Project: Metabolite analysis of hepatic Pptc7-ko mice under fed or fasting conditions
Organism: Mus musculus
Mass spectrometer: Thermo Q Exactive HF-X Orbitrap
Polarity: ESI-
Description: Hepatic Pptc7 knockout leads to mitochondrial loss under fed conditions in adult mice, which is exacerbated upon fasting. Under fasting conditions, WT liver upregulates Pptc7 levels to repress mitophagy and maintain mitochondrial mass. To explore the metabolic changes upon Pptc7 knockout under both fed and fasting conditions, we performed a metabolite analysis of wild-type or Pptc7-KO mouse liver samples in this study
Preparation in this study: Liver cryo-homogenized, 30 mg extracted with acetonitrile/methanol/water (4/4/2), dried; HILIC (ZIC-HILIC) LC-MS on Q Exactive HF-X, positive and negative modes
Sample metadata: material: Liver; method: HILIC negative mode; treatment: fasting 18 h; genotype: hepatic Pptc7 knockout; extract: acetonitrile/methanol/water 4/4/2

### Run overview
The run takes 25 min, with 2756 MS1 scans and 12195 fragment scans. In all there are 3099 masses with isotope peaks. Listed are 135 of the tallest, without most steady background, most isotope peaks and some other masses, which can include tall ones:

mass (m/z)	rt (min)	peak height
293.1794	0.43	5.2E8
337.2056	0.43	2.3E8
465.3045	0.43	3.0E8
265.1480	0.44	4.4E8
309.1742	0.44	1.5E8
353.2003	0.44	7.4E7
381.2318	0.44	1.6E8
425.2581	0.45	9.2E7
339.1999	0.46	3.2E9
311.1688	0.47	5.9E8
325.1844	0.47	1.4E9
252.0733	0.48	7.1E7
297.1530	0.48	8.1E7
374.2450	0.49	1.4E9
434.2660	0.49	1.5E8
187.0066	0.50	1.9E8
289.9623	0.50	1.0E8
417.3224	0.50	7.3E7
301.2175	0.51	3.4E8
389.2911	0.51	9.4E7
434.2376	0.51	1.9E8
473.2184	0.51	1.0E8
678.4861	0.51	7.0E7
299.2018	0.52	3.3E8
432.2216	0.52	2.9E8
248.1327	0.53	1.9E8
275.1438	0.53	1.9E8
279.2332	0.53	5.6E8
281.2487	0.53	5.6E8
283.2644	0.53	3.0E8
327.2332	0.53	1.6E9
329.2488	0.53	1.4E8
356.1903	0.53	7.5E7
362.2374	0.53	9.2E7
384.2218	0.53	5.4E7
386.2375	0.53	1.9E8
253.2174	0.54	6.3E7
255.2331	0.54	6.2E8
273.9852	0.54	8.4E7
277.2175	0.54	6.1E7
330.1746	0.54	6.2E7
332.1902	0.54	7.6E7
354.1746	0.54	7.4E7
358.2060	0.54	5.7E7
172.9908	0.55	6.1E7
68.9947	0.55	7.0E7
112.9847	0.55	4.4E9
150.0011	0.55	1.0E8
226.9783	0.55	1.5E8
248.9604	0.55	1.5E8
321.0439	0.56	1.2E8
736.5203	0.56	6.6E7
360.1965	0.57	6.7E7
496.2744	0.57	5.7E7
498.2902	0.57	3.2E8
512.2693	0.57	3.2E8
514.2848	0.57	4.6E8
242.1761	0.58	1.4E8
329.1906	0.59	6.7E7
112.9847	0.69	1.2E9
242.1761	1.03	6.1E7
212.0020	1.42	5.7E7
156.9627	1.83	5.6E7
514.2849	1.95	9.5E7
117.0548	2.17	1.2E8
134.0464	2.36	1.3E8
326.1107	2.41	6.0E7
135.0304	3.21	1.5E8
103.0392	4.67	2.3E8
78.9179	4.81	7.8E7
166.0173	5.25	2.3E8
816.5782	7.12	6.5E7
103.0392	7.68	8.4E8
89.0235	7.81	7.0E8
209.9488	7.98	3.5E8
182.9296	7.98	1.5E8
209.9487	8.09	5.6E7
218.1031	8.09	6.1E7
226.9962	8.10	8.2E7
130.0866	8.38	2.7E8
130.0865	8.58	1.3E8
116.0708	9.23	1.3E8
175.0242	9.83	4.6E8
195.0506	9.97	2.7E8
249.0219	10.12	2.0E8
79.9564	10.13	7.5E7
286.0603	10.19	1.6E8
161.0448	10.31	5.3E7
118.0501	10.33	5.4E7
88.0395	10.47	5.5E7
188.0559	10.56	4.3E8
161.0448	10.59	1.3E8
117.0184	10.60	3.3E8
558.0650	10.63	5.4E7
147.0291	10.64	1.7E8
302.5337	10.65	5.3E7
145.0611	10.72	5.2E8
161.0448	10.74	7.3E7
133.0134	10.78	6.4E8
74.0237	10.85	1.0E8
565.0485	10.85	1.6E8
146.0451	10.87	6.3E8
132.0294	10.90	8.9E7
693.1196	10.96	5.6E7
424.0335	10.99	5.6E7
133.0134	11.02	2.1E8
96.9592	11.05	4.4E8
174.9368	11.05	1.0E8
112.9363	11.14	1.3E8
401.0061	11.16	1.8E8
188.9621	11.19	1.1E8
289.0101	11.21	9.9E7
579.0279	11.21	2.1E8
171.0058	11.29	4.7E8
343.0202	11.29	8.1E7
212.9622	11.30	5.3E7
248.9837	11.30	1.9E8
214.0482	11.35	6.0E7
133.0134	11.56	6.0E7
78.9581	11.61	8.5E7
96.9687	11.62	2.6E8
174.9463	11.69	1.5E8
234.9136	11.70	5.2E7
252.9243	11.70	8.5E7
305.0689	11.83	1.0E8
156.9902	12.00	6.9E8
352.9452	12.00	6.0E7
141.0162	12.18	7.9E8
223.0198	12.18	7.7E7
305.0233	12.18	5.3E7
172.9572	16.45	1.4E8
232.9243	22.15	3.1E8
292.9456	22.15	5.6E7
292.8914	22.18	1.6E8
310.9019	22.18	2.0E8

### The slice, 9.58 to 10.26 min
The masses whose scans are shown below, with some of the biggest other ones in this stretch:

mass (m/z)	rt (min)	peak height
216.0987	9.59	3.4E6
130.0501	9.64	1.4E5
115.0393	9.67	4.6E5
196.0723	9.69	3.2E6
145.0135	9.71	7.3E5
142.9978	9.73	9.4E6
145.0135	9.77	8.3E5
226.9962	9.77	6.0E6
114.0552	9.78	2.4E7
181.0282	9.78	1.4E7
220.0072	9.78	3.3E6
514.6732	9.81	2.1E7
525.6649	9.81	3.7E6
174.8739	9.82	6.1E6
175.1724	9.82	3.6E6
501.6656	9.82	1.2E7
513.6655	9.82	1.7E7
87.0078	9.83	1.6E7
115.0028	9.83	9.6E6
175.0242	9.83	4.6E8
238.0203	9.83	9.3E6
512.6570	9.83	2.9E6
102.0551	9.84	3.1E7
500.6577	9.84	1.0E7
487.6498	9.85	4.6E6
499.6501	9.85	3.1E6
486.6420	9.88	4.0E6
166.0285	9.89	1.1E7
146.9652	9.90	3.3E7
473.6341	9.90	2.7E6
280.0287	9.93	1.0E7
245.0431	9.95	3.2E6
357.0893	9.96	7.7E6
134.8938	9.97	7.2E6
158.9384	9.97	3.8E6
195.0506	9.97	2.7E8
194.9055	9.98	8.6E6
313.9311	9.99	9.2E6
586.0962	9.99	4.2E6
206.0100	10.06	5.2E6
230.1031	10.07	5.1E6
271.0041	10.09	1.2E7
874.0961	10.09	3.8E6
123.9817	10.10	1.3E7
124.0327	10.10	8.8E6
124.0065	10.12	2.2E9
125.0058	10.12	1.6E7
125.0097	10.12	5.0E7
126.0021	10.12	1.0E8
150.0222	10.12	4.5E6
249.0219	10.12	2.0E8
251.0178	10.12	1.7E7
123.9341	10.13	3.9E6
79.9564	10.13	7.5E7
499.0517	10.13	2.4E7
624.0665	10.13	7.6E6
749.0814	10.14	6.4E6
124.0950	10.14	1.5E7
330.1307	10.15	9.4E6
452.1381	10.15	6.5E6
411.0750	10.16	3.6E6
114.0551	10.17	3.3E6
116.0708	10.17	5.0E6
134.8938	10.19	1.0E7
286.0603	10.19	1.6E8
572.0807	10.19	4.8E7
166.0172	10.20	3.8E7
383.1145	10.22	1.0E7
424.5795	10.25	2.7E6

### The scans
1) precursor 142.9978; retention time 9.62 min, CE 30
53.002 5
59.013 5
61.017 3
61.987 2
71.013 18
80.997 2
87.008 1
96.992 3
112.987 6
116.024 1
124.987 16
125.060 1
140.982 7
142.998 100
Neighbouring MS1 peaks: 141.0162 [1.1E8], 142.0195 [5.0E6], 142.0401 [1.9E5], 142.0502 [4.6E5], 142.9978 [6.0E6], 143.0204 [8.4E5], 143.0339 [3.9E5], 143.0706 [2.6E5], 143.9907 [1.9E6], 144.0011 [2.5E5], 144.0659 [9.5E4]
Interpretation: Composition C5H3O5-; not identified further. (p = 1.00).
Peak formulas, by exact mass:
- 53.002 = C3HO- (C2H2O4 lost)
- 59.013 = C2H3O2- (C3O3 lost)
- 71.013 = C3H3O2- (C2O3 lost)
- 80.997 = C4HO2- (CH2O3 lost)
- 87.008 = C3H3O3- (C2O2 lost)
- 96.992 = C4HO3- (CH2O2 lost)
- 112.987 = C4HO4- (CH2O lost)
- 142.998 = C5H3O5- precursor

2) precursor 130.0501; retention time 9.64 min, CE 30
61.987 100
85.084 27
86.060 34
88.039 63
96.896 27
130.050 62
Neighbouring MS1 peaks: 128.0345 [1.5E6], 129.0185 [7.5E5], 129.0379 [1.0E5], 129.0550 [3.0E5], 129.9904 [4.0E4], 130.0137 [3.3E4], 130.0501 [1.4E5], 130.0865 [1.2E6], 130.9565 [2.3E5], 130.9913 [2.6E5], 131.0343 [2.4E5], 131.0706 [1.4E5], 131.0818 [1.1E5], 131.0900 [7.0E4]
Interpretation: Tentative composition C5H8NO3-. (p = 0.51) The spectrum may be mixed.
Peak formulas, by exact mass:
- 86.060 = C4H8NO- (CO2 lost)
- 88.039 = C3H6NO2- (C2H2O lost)
- 130.050 = C5H8NO3- precursor

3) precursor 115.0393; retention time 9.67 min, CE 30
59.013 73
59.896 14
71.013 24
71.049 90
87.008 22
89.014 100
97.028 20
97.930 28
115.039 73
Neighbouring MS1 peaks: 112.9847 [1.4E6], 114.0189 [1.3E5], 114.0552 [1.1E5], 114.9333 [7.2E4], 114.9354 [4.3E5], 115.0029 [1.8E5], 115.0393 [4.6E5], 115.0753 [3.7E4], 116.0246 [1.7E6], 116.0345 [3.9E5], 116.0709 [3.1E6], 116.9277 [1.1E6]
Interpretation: Ion C5H7O3-, likely [M-H]- of C5H8O3; structure open. (p = 0.89) The spectrum may be mixed.
Peak formulas, by exact mass:
- 59.013 = C2H3O2- (C3H4O lost)
- 71.013 = C3H3O2- (C2H4O lost)
- 71.049 = C4H7O- (CO2 lost)
- 87.008 = C3H3O3- (C2H4 lost)
- 97.028 = C5H5O2- (H2O lost)
- 115.039 = C5H7O3- precursor

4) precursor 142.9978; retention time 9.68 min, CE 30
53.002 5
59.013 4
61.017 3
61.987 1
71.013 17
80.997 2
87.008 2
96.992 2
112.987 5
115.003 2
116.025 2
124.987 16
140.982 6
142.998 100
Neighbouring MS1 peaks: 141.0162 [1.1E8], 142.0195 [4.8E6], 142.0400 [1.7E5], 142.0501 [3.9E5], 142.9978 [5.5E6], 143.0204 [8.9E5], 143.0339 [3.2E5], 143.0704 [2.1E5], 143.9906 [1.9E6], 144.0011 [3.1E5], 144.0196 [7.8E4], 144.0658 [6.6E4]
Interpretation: Composition C5H3O5-; not identified further. (p = 1.00).
Peak formulas, by exact mass:
- 53.002 = C3HO- (C2H2O4 lost)
- 59.013 = C2H3O2- (C3O3 lost)
- 71.013 = C3H3O2- (C2O3 lost)
- 80.997 = C4HO2- (CH2O3 lost)
- 87.008 = C3H3O3- (C2O2 lost)
- 96.992 = C4HO3- (CH2O2 lost)
- 112.987 = C4HO4- (CH2O lost)
- 115.003 = C4H3O4- (CO lost)
- 142.998 = C5H3O5- precursor

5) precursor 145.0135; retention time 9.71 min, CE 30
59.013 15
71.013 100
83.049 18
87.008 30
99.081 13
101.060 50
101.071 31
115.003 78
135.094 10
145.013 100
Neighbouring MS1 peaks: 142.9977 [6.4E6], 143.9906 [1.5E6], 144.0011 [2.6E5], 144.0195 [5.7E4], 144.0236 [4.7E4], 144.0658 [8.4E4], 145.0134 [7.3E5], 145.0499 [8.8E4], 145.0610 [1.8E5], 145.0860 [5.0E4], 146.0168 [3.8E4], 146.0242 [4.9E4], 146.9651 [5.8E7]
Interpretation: Composition C5H5O5-; not identified further. (p = 1.00).
Peak formulas, by exact mass:
- 59.013 = C2H3O2- (C3H2O3 lost)
- 71.013 = C3H3O2- (C2H2O3 lost)
- 87.008 = C3H3O3- (C2H2O2 lost)
- 115.003 = C4H3O4- (CH2O lost)
- 145.013 = C5H5O5- precursor

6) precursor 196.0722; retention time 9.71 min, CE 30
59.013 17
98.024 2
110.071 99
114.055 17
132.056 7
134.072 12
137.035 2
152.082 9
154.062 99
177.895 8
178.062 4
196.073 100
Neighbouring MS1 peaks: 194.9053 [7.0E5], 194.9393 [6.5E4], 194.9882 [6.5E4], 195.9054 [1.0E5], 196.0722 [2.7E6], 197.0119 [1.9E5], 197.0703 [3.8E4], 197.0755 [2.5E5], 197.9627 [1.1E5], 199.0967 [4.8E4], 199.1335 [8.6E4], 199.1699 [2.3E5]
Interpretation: [M-H]- of N-Acetylhistidine (C8H11N3O3); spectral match. CC(=O)NC(Cc1cnc[nH]1)C(=O)O. Compound class: Organic acids and derivatives > Carboxylic acids and derivatives.
Peak formulas, by exact mass:
- 59.013 = C2H3O2- acetate or sugar cross-ring ion
- 98.024 = C4H4NO2- (C4H6N2O lost)
- 110.071 = C5H8N3- (C3H2O3 lost)
- 132.056 = C7H6N3- (CH2O2 + H2O lost)
- 134.072 = C7H8N3- (CH2O3 lost)
- 137.035 = C6H5N2O2- (C2H5NO lost)
- 152.082 = C7H10N3O- (CO2 lost)
- 154.062 = C6H8N3O2- (C2H2O lost)
- 178.062 = C8H8N3O2- (H2O lost)
- 196.073 = C8H10N3O3- precursor

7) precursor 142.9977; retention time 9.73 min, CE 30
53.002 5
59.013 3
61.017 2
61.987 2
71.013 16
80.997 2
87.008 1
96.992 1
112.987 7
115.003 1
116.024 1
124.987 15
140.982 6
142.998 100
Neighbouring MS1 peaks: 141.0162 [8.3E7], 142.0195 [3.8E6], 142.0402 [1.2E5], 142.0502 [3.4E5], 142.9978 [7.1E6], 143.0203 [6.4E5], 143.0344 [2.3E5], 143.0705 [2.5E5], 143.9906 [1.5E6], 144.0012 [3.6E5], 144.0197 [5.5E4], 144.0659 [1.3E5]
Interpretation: Composition C5H3O5-; not identified further. (p = 1.00).
Peak formulas, by exact mass:
- 53.002 = C3HO- (C2H2O4 lost)
- 59.013 = C2H3O2- (C3O3 lost)
- 71.013 = C3H3O2- (C2O3 lost)
- 80.997 = C4HO2- (CH2O3 lost)
- 87.008 = C3H3O3- (C2O2 lost)
- 96.992 = C4HO3- (CH2O2 lost)
- 112.987 = C4HO4- (CH2O lost)
- 115.003 = C4H3O4- (CO lost)
- 142.998 = C5H3O5- precursor

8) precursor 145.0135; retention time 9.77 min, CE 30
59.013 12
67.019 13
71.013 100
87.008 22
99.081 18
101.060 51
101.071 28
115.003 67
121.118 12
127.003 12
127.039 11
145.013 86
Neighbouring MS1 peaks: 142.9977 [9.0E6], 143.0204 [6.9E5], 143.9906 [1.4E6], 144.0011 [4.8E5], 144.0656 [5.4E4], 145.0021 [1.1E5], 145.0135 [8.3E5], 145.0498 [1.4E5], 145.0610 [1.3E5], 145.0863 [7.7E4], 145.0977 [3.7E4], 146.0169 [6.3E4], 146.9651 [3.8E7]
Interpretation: Composition C5H5O5-; not identified further. (p = 1.00).
Peak formulas, by exact mass:
- 59.013 = C2H3O2- (C3H2O3 lost)
- 67.019 = C4H3O- (CH2O4 lost)
- 71.013 = C3H3O2- (C2H2O3 lost)
- 87.008 = C3H3O3- (C2H2O2 lost)
- 115.003 = C4H3O4- (CH2O lost)
- 127.003 = C5H3O4- (H2O lost)
- 145.013 = C5H5O5- precursor

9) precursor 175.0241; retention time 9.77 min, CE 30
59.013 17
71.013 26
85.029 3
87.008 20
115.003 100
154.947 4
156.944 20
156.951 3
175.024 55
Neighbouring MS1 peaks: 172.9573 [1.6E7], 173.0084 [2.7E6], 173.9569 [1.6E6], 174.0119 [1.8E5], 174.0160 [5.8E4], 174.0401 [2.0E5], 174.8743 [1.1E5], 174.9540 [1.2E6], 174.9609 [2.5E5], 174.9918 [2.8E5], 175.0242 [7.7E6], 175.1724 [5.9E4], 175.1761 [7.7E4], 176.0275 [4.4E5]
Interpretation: C6H8O6, seen as [M-H]-. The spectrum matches Ascorbic acid, O=C1OC(C(O)CO)C(O)=C1O (MSI level 2). Could also be OCC(O)c1oc(O)c(O)c1O. Belongs to Organoheterocyclic compounds / Dihydrofurans.
Peak formulas, by exact mass:
- 59.013 = C2H3O2-
- 71.013 = C3H3O2-
- 85.029 = C4H5O2- (C2H2O4 lost)
- 87.008 = C3H3O3- (C3H4O3 lost)
- 115.003 = C4H3O4- (C2H4O2 lost)
- 175.024 = C6H7O6- precursor

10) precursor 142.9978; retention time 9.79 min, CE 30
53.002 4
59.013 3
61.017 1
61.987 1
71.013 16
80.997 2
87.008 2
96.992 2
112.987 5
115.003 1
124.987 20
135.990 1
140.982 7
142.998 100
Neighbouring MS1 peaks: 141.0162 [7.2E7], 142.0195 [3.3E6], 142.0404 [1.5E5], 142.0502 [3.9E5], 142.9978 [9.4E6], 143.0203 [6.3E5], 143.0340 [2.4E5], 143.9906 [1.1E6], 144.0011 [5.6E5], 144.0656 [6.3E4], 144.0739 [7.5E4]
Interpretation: Composition C5H3O5-; not identified further. (p = 1.00).
Peak formulas, by exact mass:
- 53.002 = C3HO- (C2H2O4 lost)
- 59.013 = C2H3O2- (C3O3 lost)
- 71.013 = C3H3O2- (C2O3 lost)
- 80.997 = C4HO2- (CH2O3 lost)
- 87.008 = C3H3O3- (C2O2 lost)
- 96.992 = C4HO3- (CH2O2 lost)
- 112.987 = C4HO4- (CH2O lost)
- 115.003 = C4H3O4- (CO lost)
- 142.998 = C5H3O5- precursor

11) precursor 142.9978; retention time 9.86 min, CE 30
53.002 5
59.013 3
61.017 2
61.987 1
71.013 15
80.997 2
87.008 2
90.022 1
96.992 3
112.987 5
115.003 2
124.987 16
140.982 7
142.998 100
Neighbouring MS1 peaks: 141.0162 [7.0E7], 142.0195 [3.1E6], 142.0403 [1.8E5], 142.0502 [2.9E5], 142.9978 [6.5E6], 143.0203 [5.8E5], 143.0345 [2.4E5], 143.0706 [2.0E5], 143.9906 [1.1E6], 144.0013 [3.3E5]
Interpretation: Composition C5H3O5-; not identified further. (p = 1.00).
Peak formulas, by exact mass:
- 53.002 = C3HO- (C2H2O4 lost)
- 59.013 = C2H3O2- (C3O3 lost)
- 71.013 = C3H3O2- (C2O3 lost)
- 80.997 = C4HO2- (CH2O3 lost)
- 87.008 = C3H3O3- (C2O2 lost)
- 96.992 = C4HO3- (CH2O2 lost)
- 112.987 = C4HO4- (CH2O lost)
- 115.003 = C4H3O4- (CO lost)
- 142.998 = C5H3O5- precursor

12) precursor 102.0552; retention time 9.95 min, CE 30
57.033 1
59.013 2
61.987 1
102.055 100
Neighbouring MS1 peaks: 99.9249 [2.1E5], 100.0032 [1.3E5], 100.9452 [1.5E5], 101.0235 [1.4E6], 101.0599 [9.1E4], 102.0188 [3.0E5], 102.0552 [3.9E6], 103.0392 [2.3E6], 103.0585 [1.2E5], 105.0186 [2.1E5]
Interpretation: Tentative composition C4H8NO2-. This scan alone may not settle the call. (p = 0.80).
Peak formulas, by exact mass:
- 57.033 = C3H5O- (CH3NO lost)
- 59.013 = C2H3O2- (C2H5N lost)
- 102.055 = C4H8NO2- precursor

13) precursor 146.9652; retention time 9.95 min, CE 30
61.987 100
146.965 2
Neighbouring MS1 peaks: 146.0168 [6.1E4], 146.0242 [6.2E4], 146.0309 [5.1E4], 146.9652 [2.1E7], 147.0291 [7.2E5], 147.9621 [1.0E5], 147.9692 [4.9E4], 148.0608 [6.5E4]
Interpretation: Likely inorganic or metal-containing ion. (p = 0.65)

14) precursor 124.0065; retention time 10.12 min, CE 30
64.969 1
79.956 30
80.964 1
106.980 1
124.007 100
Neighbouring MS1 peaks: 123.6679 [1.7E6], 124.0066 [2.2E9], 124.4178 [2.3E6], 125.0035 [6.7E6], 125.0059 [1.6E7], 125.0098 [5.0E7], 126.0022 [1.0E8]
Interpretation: Likely inorganic or metal-containing ion. (p = 0.80)

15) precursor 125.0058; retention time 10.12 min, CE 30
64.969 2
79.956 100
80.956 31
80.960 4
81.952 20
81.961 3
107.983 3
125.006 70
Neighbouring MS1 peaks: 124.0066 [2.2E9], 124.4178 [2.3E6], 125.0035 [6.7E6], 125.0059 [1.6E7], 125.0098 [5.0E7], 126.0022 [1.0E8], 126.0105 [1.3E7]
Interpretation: Likely inorganic or metal-containing ion. (p = 0.80) The spectrum may be mixed.

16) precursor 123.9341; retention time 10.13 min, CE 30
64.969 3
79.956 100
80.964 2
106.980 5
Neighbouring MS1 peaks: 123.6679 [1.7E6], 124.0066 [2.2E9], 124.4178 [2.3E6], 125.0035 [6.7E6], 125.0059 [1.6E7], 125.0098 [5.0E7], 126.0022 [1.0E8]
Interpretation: Likely inorganic or metal-containing ion. (p = 0.80) The spectrum may be mixed.

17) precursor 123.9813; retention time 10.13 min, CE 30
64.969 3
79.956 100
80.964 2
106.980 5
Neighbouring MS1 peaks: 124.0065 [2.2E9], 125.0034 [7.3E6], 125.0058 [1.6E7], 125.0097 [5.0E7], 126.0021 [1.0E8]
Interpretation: Likely inorganic or metal-containing ion. (p = 0.80) The spectrum may be mixed.

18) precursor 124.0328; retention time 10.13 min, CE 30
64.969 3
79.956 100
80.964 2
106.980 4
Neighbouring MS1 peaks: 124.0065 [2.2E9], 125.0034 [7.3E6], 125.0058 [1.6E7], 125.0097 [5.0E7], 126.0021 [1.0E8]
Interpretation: Likely inorganic or metal-containing ion. (p = 0.80) The spectrum may be mixed.

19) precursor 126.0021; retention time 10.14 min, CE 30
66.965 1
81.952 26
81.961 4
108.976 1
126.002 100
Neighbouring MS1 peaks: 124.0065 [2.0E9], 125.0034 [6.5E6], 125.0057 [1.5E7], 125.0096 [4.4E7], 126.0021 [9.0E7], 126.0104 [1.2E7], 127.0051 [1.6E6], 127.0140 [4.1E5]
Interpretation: Likely inorganic or metal-containing ion. (p = 0.80)

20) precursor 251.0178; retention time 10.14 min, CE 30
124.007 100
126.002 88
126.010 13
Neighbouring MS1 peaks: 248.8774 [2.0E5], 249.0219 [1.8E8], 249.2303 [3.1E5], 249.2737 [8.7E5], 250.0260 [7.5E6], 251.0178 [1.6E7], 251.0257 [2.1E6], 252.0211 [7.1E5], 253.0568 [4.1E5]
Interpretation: Tentative composition C4H13N2O6S2-. The selected precursor is its M+2 isotope peak. (p = 0.72)

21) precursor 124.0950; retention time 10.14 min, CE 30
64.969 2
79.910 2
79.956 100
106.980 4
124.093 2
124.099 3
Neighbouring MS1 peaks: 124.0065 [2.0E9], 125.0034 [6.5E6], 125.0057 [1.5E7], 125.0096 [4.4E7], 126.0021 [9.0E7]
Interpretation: Likely inorganic or metal-containing ion. (p = 0.80) The spectrum may be mixed.

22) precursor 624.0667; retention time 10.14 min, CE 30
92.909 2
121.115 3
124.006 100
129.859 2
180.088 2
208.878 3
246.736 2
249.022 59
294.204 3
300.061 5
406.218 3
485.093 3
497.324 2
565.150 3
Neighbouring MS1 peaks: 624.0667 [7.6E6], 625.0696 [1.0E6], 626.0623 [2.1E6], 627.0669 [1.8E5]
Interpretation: Tentative formulas, best first: C17H28N3O16P2S- 0.42.

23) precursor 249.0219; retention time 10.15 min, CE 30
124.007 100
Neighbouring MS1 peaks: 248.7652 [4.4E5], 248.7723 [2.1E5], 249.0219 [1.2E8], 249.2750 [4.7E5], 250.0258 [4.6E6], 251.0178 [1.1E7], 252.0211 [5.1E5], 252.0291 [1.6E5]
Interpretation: Tentative composition C4H13N2O6S2-. (p = 0.84).
Peak formulas, by exact mass:
- 124.007 = C2H6NO3S-

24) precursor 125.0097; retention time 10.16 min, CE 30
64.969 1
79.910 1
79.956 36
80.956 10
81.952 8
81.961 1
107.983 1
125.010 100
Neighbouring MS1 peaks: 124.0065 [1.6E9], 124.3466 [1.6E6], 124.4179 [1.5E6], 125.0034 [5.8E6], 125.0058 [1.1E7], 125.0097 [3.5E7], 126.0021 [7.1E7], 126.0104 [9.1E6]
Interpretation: Likely inorganic or metal-containing ion. (p = 0.80)

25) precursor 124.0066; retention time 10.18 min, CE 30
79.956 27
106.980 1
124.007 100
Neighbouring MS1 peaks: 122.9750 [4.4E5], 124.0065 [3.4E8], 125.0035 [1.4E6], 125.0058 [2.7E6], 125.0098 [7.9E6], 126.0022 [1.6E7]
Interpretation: Likely inorganic or metal-containing ion. (p = 0.80)

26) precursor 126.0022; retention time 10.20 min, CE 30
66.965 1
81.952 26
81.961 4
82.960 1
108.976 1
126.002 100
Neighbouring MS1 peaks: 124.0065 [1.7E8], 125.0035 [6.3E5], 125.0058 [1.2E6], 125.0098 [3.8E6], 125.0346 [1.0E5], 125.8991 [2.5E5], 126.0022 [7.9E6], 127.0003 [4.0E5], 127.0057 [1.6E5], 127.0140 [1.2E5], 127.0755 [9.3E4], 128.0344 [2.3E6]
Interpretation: Likely inorganic or metal-containing ion. (p = 0.80)

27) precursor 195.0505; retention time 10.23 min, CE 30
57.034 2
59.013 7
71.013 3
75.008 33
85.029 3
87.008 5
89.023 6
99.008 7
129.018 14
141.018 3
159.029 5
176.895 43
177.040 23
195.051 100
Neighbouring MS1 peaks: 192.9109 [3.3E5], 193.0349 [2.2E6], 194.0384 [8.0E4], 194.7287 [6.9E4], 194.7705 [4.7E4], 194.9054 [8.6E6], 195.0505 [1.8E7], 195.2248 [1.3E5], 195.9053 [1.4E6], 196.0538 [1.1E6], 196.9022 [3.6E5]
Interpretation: [M-H]- of C6H12O7; probably Gluconic acid, O=C(O)C(O)C(O)C(O)C(O)CO or a near isomer. (p = 0.87). Likely class: Organooxygen compounds.
Peak formulas, by exact mass:
- 57.034 = C3H5O-
- 59.013 = C2H3O2-
- 71.013 = C3H3O2-
- 75.008 = C2H3O3-
- 85.029 = C4H5O2-
- 87.008 = C3H3O3-
- 89.023 = C3H5O3-
- 99.008 = C4H3O3-
- 129.018 = C5H5O4-
- 141.018 = C6H5O4- (3 H2O lost)
- 159.029 = C6H7O5- (2 H2O lost)
- 177.040 = C6H9O6- (H2O lost)
- 195.051 = C6H11O7- precursor

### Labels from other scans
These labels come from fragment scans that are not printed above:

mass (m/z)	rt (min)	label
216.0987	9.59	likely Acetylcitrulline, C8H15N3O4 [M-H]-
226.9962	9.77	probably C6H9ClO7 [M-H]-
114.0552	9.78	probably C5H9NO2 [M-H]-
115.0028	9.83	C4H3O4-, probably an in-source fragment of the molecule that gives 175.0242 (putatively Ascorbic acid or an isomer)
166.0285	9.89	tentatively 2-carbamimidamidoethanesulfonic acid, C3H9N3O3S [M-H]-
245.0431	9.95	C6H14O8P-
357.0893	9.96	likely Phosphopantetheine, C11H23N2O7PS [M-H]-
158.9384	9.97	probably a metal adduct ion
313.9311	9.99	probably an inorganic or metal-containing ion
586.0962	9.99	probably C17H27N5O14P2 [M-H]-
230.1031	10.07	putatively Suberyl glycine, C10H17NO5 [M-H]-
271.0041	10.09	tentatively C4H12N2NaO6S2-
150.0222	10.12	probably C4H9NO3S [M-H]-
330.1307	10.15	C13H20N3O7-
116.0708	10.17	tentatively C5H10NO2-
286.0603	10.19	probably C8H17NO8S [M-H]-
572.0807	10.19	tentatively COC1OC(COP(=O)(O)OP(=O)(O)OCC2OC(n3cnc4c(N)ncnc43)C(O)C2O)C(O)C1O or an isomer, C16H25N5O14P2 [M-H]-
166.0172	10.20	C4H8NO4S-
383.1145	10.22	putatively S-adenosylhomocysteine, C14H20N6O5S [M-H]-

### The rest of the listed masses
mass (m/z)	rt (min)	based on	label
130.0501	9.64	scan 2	tentatively C5H8NO3- (the spectrum may be mixed)
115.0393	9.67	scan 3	probably C5H8O3 [M-H]- (the spectrum may be mixed)
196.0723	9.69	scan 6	putatively N-Acetylhistidine, C8H11N3O3 [M-H]-
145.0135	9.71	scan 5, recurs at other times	C5H5O5- (perhaps background, or a peak's tail)
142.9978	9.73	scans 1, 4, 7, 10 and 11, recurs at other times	C5H3O5- (perhaps background, or a peak's tail)
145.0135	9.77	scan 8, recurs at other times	C5H5O5- (perhaps background, or a peak's tail)
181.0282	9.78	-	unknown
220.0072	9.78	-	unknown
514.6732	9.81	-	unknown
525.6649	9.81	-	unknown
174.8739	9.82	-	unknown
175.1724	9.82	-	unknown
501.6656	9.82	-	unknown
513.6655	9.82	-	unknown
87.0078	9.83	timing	probably an in-source fragment of the molecule that gives 175.0242 (putatively Ascorbic acid or an isomer)
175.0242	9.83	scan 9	putatively Ascorbic acid or an isomer, C6H8O6 [M-H]-
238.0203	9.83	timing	probably [M+NO3]- of the molecule that gives 175.0242 (putatively Ascorbic acid or an isomer)
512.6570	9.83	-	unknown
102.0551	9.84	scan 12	tentatively C4H8NO2-
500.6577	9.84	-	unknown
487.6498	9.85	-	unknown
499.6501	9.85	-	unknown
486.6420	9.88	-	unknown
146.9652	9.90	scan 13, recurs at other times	probably an inorganic or metal-containing ion (perhaps background, or a peak's tail)
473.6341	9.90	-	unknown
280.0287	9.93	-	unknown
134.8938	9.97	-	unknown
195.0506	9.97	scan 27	likely Gluconic acid or an isomer, C6H12O7 [M-H]-
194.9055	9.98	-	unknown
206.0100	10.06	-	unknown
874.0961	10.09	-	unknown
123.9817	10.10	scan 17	probably an inorganic or metal-containing ion
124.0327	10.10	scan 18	probably an inorganic or metal-containing ion
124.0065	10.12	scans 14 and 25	probably an inorganic or metal-containing ion
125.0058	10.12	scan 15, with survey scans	probably an isotope peak of 124.0065
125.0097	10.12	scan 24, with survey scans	probably an isotope peak of 124.0065
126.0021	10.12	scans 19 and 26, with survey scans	probably an isotope peak of 124.0065
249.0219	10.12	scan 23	tentatively C4H13N2O6S2-
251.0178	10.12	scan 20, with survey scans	probably an isotope peak of 249.0219
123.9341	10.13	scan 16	probably an inorganic or metal-containing ion
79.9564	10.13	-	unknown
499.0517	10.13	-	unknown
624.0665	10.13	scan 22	unknown
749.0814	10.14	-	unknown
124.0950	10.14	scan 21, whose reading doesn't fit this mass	unknown
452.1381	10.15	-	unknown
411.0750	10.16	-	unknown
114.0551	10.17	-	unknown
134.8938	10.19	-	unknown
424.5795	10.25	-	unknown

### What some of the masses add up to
- At 9.83 min, 4 masses probably come from one molecule, putatively Ascorbic acid or an isomer (C6H8O6): 175.0242 [M-H]-, 238.0203 [M+NO3]-, 87.0078 fragment and 115.0028 fragment.